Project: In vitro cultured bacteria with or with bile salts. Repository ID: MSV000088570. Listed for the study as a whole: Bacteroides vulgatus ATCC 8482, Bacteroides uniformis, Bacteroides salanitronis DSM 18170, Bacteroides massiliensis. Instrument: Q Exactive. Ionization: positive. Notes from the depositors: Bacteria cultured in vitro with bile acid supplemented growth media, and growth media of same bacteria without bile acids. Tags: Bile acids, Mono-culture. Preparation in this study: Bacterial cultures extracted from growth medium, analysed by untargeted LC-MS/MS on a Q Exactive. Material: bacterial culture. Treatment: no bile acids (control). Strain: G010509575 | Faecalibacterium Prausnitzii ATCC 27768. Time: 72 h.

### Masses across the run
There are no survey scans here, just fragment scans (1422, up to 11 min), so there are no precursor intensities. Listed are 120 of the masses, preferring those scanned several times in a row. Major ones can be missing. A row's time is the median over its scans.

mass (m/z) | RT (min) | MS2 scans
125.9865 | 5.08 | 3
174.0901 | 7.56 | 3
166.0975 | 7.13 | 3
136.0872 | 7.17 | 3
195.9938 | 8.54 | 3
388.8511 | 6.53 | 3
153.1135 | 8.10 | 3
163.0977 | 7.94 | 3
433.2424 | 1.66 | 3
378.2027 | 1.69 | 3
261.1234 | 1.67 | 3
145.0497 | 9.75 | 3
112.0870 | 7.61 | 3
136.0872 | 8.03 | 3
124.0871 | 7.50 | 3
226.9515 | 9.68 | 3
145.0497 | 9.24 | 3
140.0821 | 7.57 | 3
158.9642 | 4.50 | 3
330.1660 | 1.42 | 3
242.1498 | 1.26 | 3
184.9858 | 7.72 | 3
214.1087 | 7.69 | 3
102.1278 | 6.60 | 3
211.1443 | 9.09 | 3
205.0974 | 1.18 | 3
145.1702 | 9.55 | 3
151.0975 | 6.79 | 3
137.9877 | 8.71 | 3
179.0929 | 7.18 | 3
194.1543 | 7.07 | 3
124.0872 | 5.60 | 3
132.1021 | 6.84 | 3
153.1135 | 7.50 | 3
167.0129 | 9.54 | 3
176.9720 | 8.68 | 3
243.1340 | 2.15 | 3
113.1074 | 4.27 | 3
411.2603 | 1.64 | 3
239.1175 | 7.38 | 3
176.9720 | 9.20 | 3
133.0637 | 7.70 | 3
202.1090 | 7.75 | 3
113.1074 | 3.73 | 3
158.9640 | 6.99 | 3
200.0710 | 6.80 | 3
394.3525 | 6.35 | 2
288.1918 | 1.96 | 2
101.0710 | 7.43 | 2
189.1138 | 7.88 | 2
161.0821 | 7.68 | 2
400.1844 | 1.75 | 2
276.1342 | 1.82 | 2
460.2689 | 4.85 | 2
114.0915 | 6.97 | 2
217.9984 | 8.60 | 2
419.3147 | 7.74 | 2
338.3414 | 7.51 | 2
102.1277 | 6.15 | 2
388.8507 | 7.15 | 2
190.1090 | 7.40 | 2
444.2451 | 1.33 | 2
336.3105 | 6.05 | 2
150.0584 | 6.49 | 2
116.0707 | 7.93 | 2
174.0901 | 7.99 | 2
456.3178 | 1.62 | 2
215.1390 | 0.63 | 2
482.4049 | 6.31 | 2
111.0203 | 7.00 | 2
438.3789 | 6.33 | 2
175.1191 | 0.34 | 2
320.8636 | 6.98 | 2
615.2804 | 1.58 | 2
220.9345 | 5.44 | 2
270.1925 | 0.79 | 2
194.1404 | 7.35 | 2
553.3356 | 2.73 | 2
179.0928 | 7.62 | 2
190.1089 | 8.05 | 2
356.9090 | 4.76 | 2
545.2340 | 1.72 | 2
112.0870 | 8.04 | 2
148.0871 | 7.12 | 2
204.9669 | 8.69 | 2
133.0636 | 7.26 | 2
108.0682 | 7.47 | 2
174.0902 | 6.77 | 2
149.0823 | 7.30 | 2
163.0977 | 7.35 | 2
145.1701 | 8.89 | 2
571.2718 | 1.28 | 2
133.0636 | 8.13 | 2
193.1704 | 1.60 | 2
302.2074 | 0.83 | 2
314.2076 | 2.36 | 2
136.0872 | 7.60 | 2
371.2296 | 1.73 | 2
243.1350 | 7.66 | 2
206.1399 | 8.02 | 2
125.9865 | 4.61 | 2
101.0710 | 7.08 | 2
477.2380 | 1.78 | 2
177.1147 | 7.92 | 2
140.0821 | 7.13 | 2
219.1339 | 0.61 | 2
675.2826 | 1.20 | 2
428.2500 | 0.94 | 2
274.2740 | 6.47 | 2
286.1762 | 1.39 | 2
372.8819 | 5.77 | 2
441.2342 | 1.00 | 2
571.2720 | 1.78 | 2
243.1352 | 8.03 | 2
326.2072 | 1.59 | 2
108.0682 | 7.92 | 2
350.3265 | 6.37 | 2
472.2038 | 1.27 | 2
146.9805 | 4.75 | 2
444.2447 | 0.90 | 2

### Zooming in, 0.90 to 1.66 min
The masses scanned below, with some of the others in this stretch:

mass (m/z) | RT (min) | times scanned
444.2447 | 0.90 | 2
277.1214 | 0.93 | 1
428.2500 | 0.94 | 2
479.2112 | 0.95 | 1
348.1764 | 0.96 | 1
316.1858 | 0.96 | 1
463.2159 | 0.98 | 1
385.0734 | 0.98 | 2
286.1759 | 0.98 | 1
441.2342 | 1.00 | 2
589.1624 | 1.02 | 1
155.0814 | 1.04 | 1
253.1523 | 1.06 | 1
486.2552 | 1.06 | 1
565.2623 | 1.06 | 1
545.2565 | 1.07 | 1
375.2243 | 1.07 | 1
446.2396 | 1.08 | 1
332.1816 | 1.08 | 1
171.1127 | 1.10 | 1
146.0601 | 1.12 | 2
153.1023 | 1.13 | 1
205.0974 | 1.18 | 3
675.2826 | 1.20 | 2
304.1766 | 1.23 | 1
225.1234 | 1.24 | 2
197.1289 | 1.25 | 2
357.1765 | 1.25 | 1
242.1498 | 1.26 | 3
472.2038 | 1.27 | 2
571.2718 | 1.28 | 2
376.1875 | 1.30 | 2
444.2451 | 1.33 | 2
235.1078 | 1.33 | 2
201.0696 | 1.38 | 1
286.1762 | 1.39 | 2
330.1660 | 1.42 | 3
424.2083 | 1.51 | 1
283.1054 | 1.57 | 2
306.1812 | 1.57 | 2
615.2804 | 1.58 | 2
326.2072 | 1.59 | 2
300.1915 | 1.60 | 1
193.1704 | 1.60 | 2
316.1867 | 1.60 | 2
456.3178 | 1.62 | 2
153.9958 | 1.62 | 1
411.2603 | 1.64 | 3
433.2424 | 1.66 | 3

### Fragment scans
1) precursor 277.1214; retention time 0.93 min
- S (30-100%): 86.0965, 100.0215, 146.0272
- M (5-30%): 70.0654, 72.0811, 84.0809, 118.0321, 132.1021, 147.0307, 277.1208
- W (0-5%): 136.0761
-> Ion C11H21N2O4S+, likely [M+H]+ of C11H20N2O4S; structure open. Class: Carboxylic acids and derivatives.
Peak formulas, by exact mass:
  277.1208 = precursor
  146.0272 = C5H8NO2S+
  136.0761 = C8H10NO+
  132.1021 = C6H14NO2+
  118.0321 = C4H8NOS+
  100.0215 = C4H6NS+
  86.0965 = C5H12N+
  84.0809 = C5H10N+
  72.0811 = C4H10N+
  70.0654 = C4H8N+

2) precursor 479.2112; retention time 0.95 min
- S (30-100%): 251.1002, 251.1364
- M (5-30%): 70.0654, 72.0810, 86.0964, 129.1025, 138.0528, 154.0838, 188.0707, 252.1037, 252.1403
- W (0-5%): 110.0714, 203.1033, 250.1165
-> Tentatively Pyroglutamylvaline, CC(C)C(NC(=O)C1CCC(=O)N1)C(=O)O or a related isomer (C10H16N2O4, [2M+Na]+). Class: Carboxylic acids and derivatives. This ion alone may not settle the call.
Peak formulas, by exact mass:
  251.1364 = C11H20N2NaO3+
  251.1002 = C10H16N2NaO4+
  250.1165 = C10H17N3NaO3+
  203.1033 = C8H15N2O4+
  188.0707 = C11H10NO2+
  154.0838 = C6H13NNaO2+
  138.0528 = C5H9NNaO2+
  129.1025 = C6H13N2O+
  110.0714 = C5H8N3+
  86.0964 = C5H12N+
  72.0810 = C4H10N+
  70.0654 = C4H8N+

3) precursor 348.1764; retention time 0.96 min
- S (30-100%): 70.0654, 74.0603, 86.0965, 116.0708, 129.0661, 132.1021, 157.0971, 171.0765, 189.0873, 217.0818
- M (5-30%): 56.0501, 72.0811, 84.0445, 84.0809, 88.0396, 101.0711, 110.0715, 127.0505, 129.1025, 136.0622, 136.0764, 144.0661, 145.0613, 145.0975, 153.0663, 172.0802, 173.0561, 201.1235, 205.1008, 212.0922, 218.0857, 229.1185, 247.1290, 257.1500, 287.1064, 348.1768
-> Tentatively Thr-Asp-Ile, CCC(C)C(NC(=O)C(CC(=O)O)NC(=O)C(N)C(C)O)C(=O)O or a related isomer (C14H25N3O7, [M+H]+).
Candidates for C14H25N3O7 [M+H]+, with the chance of each:
  Thr-Asp-Ile, CCC(C)C(NC(=O)C(CC(=O)O)NC(=O)C(N)C(C)O)C(=O)O: 29%
  Thr-Asp-Leu, CC(C)CC(NC(=O)C(CC(=O)O)NC(=O)C(N)C(C)O)C(=O)O: 10%
  not listed: 61%
Peak formulas, by exact mass:
  348.1768 = precursor
  257.1500 = C12H21N2O4+
  247.1290 = C10H19N2O5+
  229.1185 = C10H17N2O4+
  217.0818 = C8H13N2O5+
  212.0922 = C10H14NO4+
  201.1235 = C9H17N2O3+
  189.0873 = C7H13N2O4+
  173.0561 = C6H9N2O4+
  171.0765 = C7H11N2O3+
  157.0971 = C7H13N2O2+
  153.0663 = C7H9N2O2+
  145.0975 = C6H13N2O2+
  145.0613 = C5H9N2O3+
  144.0661 = C6H10NO3+
  136.0764 = C8H10NO+
  132.1021 = C6H14NO2+
  129.1025 = C6H13N2O+
  129.0661 = C5H9N2O2+
  127.0505 = C5H7N2O2+
  116.0708 = C5H10NO2+
  110.0715 = C5H8N3+
  101.0711 = C4H9N2O+
  88.0396 = C3H6NO2+
  86.0965 = C5H12N+
  84.0809 = C5H10N+
  84.0445 = C4H6NO+
  74.0603 = C3H8NO+
  72.0811 = C4H10N+
  70.0654 = C4H8N+
  56.0501 = C3H6N+

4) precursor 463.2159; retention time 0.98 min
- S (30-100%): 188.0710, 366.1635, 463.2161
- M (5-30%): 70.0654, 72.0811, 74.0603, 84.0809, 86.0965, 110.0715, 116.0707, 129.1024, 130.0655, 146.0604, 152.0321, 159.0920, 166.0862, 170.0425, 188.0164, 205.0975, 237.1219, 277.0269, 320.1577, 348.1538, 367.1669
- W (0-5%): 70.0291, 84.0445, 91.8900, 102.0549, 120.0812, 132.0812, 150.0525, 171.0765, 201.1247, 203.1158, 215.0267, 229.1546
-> Ion C20H32N4NaO7+, likely [M+Na]+ of C20H32N4O7; structure open. This ion alone may not settle the call.
Peak formulas, by exact mass:
  463.2161 = precursor
  366.1635 = C15H25N3NaO6+
  348.1538 = C15H23N3NaO5+
  320.1577 = C14H23N3NaO4+
  237.1219 = C10H18N2NaO3+
  229.1546 = C11H21N2O3+
  215.0267 = C5H8N2NaO6+
  205.0975 = C11H13N2O2+
  203.1158 = C10H16N2NaO+
  201.1247 = C12H18NaO+
  188.0710 = C11H10NO2+
  188.0164 = C4H7NNaO6+
  171.0765 = C7H11N2O3+
  170.0425 = C5H9NNaO4+
  166.0862 = C9H12NO2+
  159.0920 = C10H11N2+
  152.0321 = C5H7NNaO3+
  150.0525 = C6H9NNaO2+
  146.0604 = C9H8NO+
  132.0812 = C9H10N+
  130.0655 = C9H8N+
  129.1024 = C6H13N2O+
  120.0812 = C8H10N+
  116.0707 = C5H10NO2+
  110.0715 = C5H8N3+
  102.0549 = C4H8NO2+
  86.0965 = C5H12N+
  84.0809 = C5H10N+
  84.0445 = C4H6NO+
  74.0603 = C3H8NO+
  72.0811 = C4H10N+
  70.0654 = C4H8N+
  70.0291 = C3H4NO+

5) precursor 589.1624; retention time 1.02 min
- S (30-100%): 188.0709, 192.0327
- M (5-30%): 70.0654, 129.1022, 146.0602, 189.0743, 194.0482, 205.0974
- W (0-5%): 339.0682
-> Small ions: 129.1022 C6H13N2O+, 70.0654 C4H8N+. No formula scored well. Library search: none.

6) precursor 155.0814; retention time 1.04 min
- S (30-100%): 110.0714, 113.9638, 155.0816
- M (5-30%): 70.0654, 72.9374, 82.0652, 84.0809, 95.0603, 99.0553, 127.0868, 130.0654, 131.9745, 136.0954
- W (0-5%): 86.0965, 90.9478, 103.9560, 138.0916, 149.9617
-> Best ion formula, uncertain: C7H11N2O2+. May be an in-source fragment.

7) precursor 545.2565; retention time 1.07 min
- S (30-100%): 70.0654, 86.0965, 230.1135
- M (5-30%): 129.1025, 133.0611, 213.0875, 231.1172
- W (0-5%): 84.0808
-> Best ion formula, uncertain: C22H37N6O10+.
Peak formulas, by exact mass:
  230.1135 = C9H16N3O4+
  213.0875 = C9H13N2O4+
  133.0611 = C4H9N2O3+
  129.1025 = C6H13N2O+
  86.0965 = C5H12N+
  84.0808 = C5H10N+
  70.0654 = C4H8N+

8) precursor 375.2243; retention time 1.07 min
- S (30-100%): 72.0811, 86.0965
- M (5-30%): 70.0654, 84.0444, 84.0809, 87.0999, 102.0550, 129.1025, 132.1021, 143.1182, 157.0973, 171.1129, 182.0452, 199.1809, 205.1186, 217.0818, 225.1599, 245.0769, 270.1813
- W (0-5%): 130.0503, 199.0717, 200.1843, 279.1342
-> Ion C16H31N4O6+, likely [M+H]+ of C16H30N4O6; structure open.
Peak formulas, by exact mass:
  279.1342 = C14H19N2O4+
  270.1813 = C13H24N3O3+
  245.0769 = C9H13N2O6+
  225.1599 = C12H21N2O2+
  217.0818 = C8H13N2O5+
  205.1186 = C8H17N2O4+
  199.1809 = C11H23N2O+
  199.0717 = C8H11N2O4+
  182.0452 = C8H8NO4+
  171.1129 = C8H15N2O2+
  157.0973 = C7H13N2O2+
  143.1182 = C7H15N2O+
  132.1021 = C6H14NO2+
  130.0503 = C5H8NO3+
  129.1025 = C6H13N2O+
  102.0550 = C4H8NO2+
  86.0965 = C5H12N+
  84.0809 = C5H10N+
  84.0444 = C4H6NO+
  72.0811 = C4H10N+
  70.0654 = C4H8N+

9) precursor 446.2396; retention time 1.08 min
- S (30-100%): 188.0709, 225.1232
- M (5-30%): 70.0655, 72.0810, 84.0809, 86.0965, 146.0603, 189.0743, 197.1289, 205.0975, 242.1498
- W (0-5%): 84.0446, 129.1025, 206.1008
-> Ion C22H32N5O5+, likely [M+H]+ of C22H31N5O5; structure open.
Candidates for C22H31N5O5 [M+H]+, with the chance of each:
  CC(C)CC(NC(=O)C(N)CCC(N)=O)C(=O)NC(Cc1c[nH]c2ccccc12)C(=O)O: 25%
  CCC(C)C(NC(=O)C(N)CCC(N)=O)C(=O)NC(Cc1c[nH]c2ccccc12)C(=O)O: 6%
  CC(C)CC(N)C(=O)NC(CCC(N)=O)C(=O)NC(Cc1c[nH]c2ccccc12)C(=O)O: 5%
  not listed: 64%
Peak formulas, by exact mass:
  242.1498 = C11H20N3O3+
  225.1232 = C11H17N2O3+
  205.0975 = C11H13N2O2+
  197.1289 = C10H17N2O2+
  188.0709 = C11H10NO2+
  146.0603 = C9H8NO+
  129.1025 = C6H13N2O+
  86.0965 = C5H12N+
  84.0809 = C5H10N+
  84.0446 = C4H6NO+
  72.0810 = C4H10N+
  70.0655 = C4H8N+

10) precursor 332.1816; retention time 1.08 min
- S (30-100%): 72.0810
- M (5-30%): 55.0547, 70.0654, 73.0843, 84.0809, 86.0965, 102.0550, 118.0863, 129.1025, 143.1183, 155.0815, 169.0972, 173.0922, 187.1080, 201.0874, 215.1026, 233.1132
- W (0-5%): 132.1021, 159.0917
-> Tentatively Val-Asp-Val, CC(C)C(N)C(=O)NC(CC(=O)O)C(=O)NC(C(=O)O)C(C)C or a related isomer (C14H25N3O6, [M+H]+).
Peak formulas, by exact mass:
  233.1132 = C9H17N2O5+
  215.1026 = C9H15N2O4+
  201.0874 = C8H13N2O4+
  187.1080 = C8H15N2O3+
  173.0922 = C7H13N2O3+
  169.0972 = C8H13N2O2+
  159.0917 = C10H11N2+
  155.0815 = C7H11N2O2+
  143.1183 = C7H15N2O+
  132.1021 = C6H14NO2+
  129.1025 = C6H13N2O+
  118.0863 = C5H12NO2+
  102.0550 = C4H8NO2+
  86.0965 = C5H12N+
  84.0809 = C5H10N+
  72.0810 = C4H10N+
  70.0654 = C4H8N+
  55.0547 = C4H7+

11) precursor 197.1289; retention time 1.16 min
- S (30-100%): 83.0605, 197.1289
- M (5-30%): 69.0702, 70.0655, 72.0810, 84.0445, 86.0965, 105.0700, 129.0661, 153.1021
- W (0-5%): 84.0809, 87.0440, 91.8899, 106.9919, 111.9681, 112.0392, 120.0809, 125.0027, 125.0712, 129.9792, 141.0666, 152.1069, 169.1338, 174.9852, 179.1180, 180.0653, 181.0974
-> Best ion formula, uncertain: C10H17N2O2+.
Peak formulas, by exact mass:
  197.1289 = precursor
  181.0974 = C9H13N2O2+
  179.1180 = C10H15N2O+
  169.1338 = C9H17N2O+
  153.1021 = C8H13N2O+
  152.1069 = C9H14NO+
  141.0666 = C6H9N2O2+
  129.0661 = C5H9N2O2+
  125.0712 = C6H9N2O+
  120.0809 = C8H10N+
  112.0392 = C5H6NO2+
  105.0700 = C8H9+
  87.0440 = C4H7O2+
  86.0965 = C5H12N+
  84.0809 = C5H10N+
  84.0445 = C4H6NO+
  83.0605 = C4H7N2+
  72.0810 = C4H10N+
  70.0655 = C4H8N+
  69.0702 = C5H9+

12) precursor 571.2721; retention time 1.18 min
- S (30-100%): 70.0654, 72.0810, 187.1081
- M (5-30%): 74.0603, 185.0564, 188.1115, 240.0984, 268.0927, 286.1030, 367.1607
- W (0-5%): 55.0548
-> Best ion formula, uncertain: C24H39N6O10+.
Peak formulas, by exact mass:
  286.1030 = C11H16N3O6+
  268.0927 = C11H14N3O5+
  240.0984 = C10H14N3O4+
  187.1081 = C8H15N2O3+
  74.0603 = C3H8NO+
  72.0810 = C4H10N+
  70.0654 = C4H8N+
  55.0548 = C4H7+

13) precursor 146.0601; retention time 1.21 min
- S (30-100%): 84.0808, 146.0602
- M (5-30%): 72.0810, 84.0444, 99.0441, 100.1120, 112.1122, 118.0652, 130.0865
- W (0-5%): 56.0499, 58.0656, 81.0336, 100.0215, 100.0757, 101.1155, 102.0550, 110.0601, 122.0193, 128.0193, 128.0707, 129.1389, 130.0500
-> The ion is C9H8NO+. This scan alone may not settle the call.

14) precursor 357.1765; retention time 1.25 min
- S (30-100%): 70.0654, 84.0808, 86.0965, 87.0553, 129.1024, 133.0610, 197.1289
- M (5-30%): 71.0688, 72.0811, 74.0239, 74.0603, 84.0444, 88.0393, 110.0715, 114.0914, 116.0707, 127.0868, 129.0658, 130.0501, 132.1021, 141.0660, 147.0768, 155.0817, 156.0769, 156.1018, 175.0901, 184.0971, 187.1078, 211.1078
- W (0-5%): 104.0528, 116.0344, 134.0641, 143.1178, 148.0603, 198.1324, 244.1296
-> Ion C15H25N4O6+, likely [M+H]+ of C15H24N4O6; structure open.
Peak formulas, by exact mass:
  244.1296 = C10H18N3O4+
  211.1078 = C10H15N2O3+
  197.1289 = C10H17N2O2+
  187.1078 = C8H15N2O3+
  184.0971 = C9H14NO3+
  156.1018 = C8H14NO2+
  156.0769 = C6H10N3O2+
  155.0817 = C7H11N2O2+
  148.0603 = C5H10NO4+
  147.0768 = C5H11N2O3+
  143.1178 = C7H15N2O+
  141.0660 = C6H9N2O2+
  133.0610 = C4H9N2O3+
  132.1021 = C6H14NO2+
  130.0501 = C5H8NO3+
  129.1024 = C6H13N2O+
  129.0658 = C5H9N2O2+
  127.0868 = C6H11N2O+
  116.0707 = C5H10NO2+
  116.0344 = C4H6NO3+
  114.0914 = C6H12NO+
  110.0715 = C5H8N3+
  88.0393 = C3H6NO2+
  87.0553 = C3H7N2O+
  86.0965 = C5H12N+
  84.0808 = C5H10N+
  84.0444 = C4H6NO+
  74.0603 = C3H8NO+
  74.0239 = C2H4NO2+
  72.0811 = C4H10N+
  70.0654 = C4H8N+

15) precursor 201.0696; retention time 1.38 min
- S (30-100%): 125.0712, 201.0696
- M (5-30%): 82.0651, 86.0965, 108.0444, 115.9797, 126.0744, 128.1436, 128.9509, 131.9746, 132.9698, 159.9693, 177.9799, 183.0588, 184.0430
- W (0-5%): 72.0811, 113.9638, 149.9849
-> Best ion formula, uncertain: C8H13N2O2S+. This spectrum alone may not be enough to confirm it.
Peak formulas, by exact mass:
  201.0696 = precursor
  184.0430 = C8H10NO2S+
  183.0588 = C8H11N2OS+
  125.0712 = C6H9N2O+
  115.9797 = C3H2NO2S+
  113.9638 = C3NO2S+
  108.0444 = C6H6NO+
  86.0965 = C5H12N+
  82.0651 = C5H8N+
  72.0811 = C4H10N+

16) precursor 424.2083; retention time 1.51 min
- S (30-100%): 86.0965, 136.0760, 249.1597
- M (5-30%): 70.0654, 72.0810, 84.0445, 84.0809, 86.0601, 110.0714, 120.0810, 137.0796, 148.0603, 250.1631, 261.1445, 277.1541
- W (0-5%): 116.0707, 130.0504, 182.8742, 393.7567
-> Tentatively Tyr-Leu-Glu, CC(C)CC(NC(=O)C(N)Cc1ccc(O)cc1)C(=O)NC(CCC(=O)O)C(=O)O or a related isomer (C20H29N3O7, [M+H]+). Class: Polypeptides.
Candidates for C20H29N3O7 [M+H]+, with the chance of each:
  Tyr-Leu-Glu, CC(C)CC(NC(=O)C(N)Cc1ccc(O)cc1)C(=O)NC(CCC(=O)O)C(=O)O: 10%
  Leu-Tyr-Glu, CC(C)CC(N)C(=O)NC(Cc1ccc(O)cc1)C(=O)NC(CCC(=O)O)C(=O)O: 4%
  Tyr-Ile-Glu, CCC(C)C(NC(=O)C(N)Cc1ccc(O)cc1)C(=O)NC(CCC(=O)O)C(=O)O: 4%
  not listed: 82%
Peak formulas, by exact mass:
  277.1541 = C15H21N2O3+
  261.1445 = C11H21N2O5+
  249.1597 = C14H21N2O2+
  148.0603 = C5H10NO4+
  136.0760 = C8H10NO+
  130.0504 = C5H8NO3+
  120.0810 = C8H10N+
  116.0707 = C5H10NO2+
  110.0714 = C5H8N3+
  86.0965 = C5H12N+
  86.0601 = C4H8NO+
  84.0809 = C5H10N+
  84.0445 = C4H6NO+
  72.0810 = C4H10N+
  70.0654 = C4H8N+

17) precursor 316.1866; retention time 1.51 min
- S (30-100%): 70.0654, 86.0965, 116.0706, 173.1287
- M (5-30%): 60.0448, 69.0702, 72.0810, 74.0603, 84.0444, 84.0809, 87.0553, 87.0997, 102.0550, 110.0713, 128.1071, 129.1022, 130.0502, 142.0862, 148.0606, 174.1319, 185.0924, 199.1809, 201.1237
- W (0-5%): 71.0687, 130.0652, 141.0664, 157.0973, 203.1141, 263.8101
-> Ion C14H26N3O5+, likely [M+H]+ of C14H25N3O5; structure open. Class: Carboxylic acids and derivatives.
Candidates for C14H25N3O5 [M+H]+, with the chance of each:
  Ser-Ile-Pro, CCC(C)C(NC(=O)C(N)CO)C(=O)N1CCCC1C(=O)O: 17%
  Ser-Leu-Pro, CC(C)CC(NC(=O)C(N)CO)C(=O)N1CCCC1C(=O)O: 5%
  Ile-Ser-Pro, CCC(C)C(N)C(=O)NC(CO)C(=O)N1CCCC1C(=O)O: 5%
  not listed: 73%
Peak formulas, by exact mass:
  201.1237 = C9H17N2O3+
  199.1809 = C11H23N2O+
  185.0924 = C8H13N2O3+
  173.1287 = C8H17N2O2+
  157.0973 = C7H13N2O2+
  148.0606 = C5H10NO4+
  142.0862 = C7H12NO2+
  141.0664 = C6H9N2O2+
  130.0652 = C9H8N+
  130.0502 = C5H8NO3+
  129.1022 = C6H13N2O+
  128.1071 = C7H14NO+
  116.0706 = C5H10NO2+
  110.0713 = C5H8N3+
  102.0550 = C4H8NO2+
  87.0553 = C3H7N2O+
  86.0965 = C5H12N+
  84.0809 = C5H10N+
  84.0444 = C4H6NO+
  74.0603 = C3H8NO+
  72.0810 = C4H10N+
  70.0654 = C4H8N+
  69.0702 = C5H9+
  60.0448 = C2H6NO+

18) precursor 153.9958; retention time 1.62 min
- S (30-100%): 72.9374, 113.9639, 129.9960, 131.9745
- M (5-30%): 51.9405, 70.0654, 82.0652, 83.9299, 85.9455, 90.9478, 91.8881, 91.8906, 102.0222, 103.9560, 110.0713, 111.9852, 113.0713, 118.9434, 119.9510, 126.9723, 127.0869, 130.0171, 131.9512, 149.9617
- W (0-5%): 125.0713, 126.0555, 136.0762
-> No formula scored well. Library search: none.

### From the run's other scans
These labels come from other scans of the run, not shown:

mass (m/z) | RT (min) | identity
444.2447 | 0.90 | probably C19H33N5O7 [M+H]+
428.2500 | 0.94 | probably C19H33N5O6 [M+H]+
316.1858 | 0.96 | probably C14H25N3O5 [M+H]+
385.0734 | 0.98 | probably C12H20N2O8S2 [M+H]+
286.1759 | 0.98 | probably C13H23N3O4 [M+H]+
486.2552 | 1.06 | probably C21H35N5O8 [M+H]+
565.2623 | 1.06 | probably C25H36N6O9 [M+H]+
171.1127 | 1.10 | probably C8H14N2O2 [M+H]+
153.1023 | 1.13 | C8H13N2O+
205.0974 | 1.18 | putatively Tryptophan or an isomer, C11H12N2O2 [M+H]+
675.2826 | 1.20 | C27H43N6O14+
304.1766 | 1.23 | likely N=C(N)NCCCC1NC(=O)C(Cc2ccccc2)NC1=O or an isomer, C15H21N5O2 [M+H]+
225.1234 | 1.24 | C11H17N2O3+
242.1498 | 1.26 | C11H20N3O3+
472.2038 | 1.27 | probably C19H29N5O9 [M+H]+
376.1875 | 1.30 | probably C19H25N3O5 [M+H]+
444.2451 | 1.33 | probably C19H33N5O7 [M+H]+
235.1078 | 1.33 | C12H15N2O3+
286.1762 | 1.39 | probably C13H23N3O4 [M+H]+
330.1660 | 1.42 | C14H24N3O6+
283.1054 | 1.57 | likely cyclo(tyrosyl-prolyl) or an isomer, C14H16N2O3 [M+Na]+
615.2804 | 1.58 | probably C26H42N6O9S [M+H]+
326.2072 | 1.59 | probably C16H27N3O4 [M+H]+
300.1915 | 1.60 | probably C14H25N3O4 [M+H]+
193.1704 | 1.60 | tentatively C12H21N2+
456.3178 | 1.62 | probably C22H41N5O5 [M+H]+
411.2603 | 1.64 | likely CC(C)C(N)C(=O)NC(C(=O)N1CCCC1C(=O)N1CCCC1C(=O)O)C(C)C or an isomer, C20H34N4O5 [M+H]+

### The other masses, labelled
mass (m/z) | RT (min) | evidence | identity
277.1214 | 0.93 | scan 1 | probably C11H20N2O4S [M+H]+
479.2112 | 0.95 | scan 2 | tentatively Pyroglutamylvaline or an isomer, C10H16N2O4 [2M+Na]+
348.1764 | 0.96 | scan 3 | tentatively Thr-Asp-Ile or an isomer, C14H25N3O7 [M+H]+
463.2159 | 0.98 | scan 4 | probably C20H32N4O7 [M+Na]+
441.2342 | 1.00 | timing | probably [M+H]+ of the molecule that gives 463.2159 (C20H32N4O7)
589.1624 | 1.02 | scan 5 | no label
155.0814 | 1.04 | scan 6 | tentatively C7H11N2O2+
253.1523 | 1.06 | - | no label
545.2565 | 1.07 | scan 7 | tentatively C22H37N6O10+
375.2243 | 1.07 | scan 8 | probably C16H30N4O6 [M+H]+
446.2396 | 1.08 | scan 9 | probably C22H31N5O5 [M+H]+
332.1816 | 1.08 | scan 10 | tentatively Val-Asp-Val or an isomer, C14H25N3O6 [M+H]+
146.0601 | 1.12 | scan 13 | probably C9H8NO+
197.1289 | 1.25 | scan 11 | tentatively C10H17N2O2+
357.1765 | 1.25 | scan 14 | probably C15H24N4O6 [M+H]+
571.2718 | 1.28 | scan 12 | tentatively C24H39N6O10+
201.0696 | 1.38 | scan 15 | tentatively C8H13N2O2S+
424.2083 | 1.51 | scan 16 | tentatively Tyr-Leu-Glu or an isomer, C20H29N3O7 [M+H]+
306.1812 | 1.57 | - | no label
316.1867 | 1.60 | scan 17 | probably C14H25N3O5 [M+H]+
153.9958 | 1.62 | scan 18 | no label
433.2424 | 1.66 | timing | probably [M+Na]+ of the molecule that gives 411.2603 (C20H34N4O5)

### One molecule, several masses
- At 0.98 min, 2 masses probably come from one molecule, C20H32N4O7: 463.2159 [M+Na]+ and 441.2342 [M+H]+.
- At 1.64 min, 2 masses probably come from one molecule, likely CC(C)C(N)C(=O)NC(C(=O)N1CCCC1C(=O)N1CCCC1C(=O)O)C(C)C or an isomer (C20H34N4O5): 411.2603 [M+H]+ and 433.2424 [M+Na]+.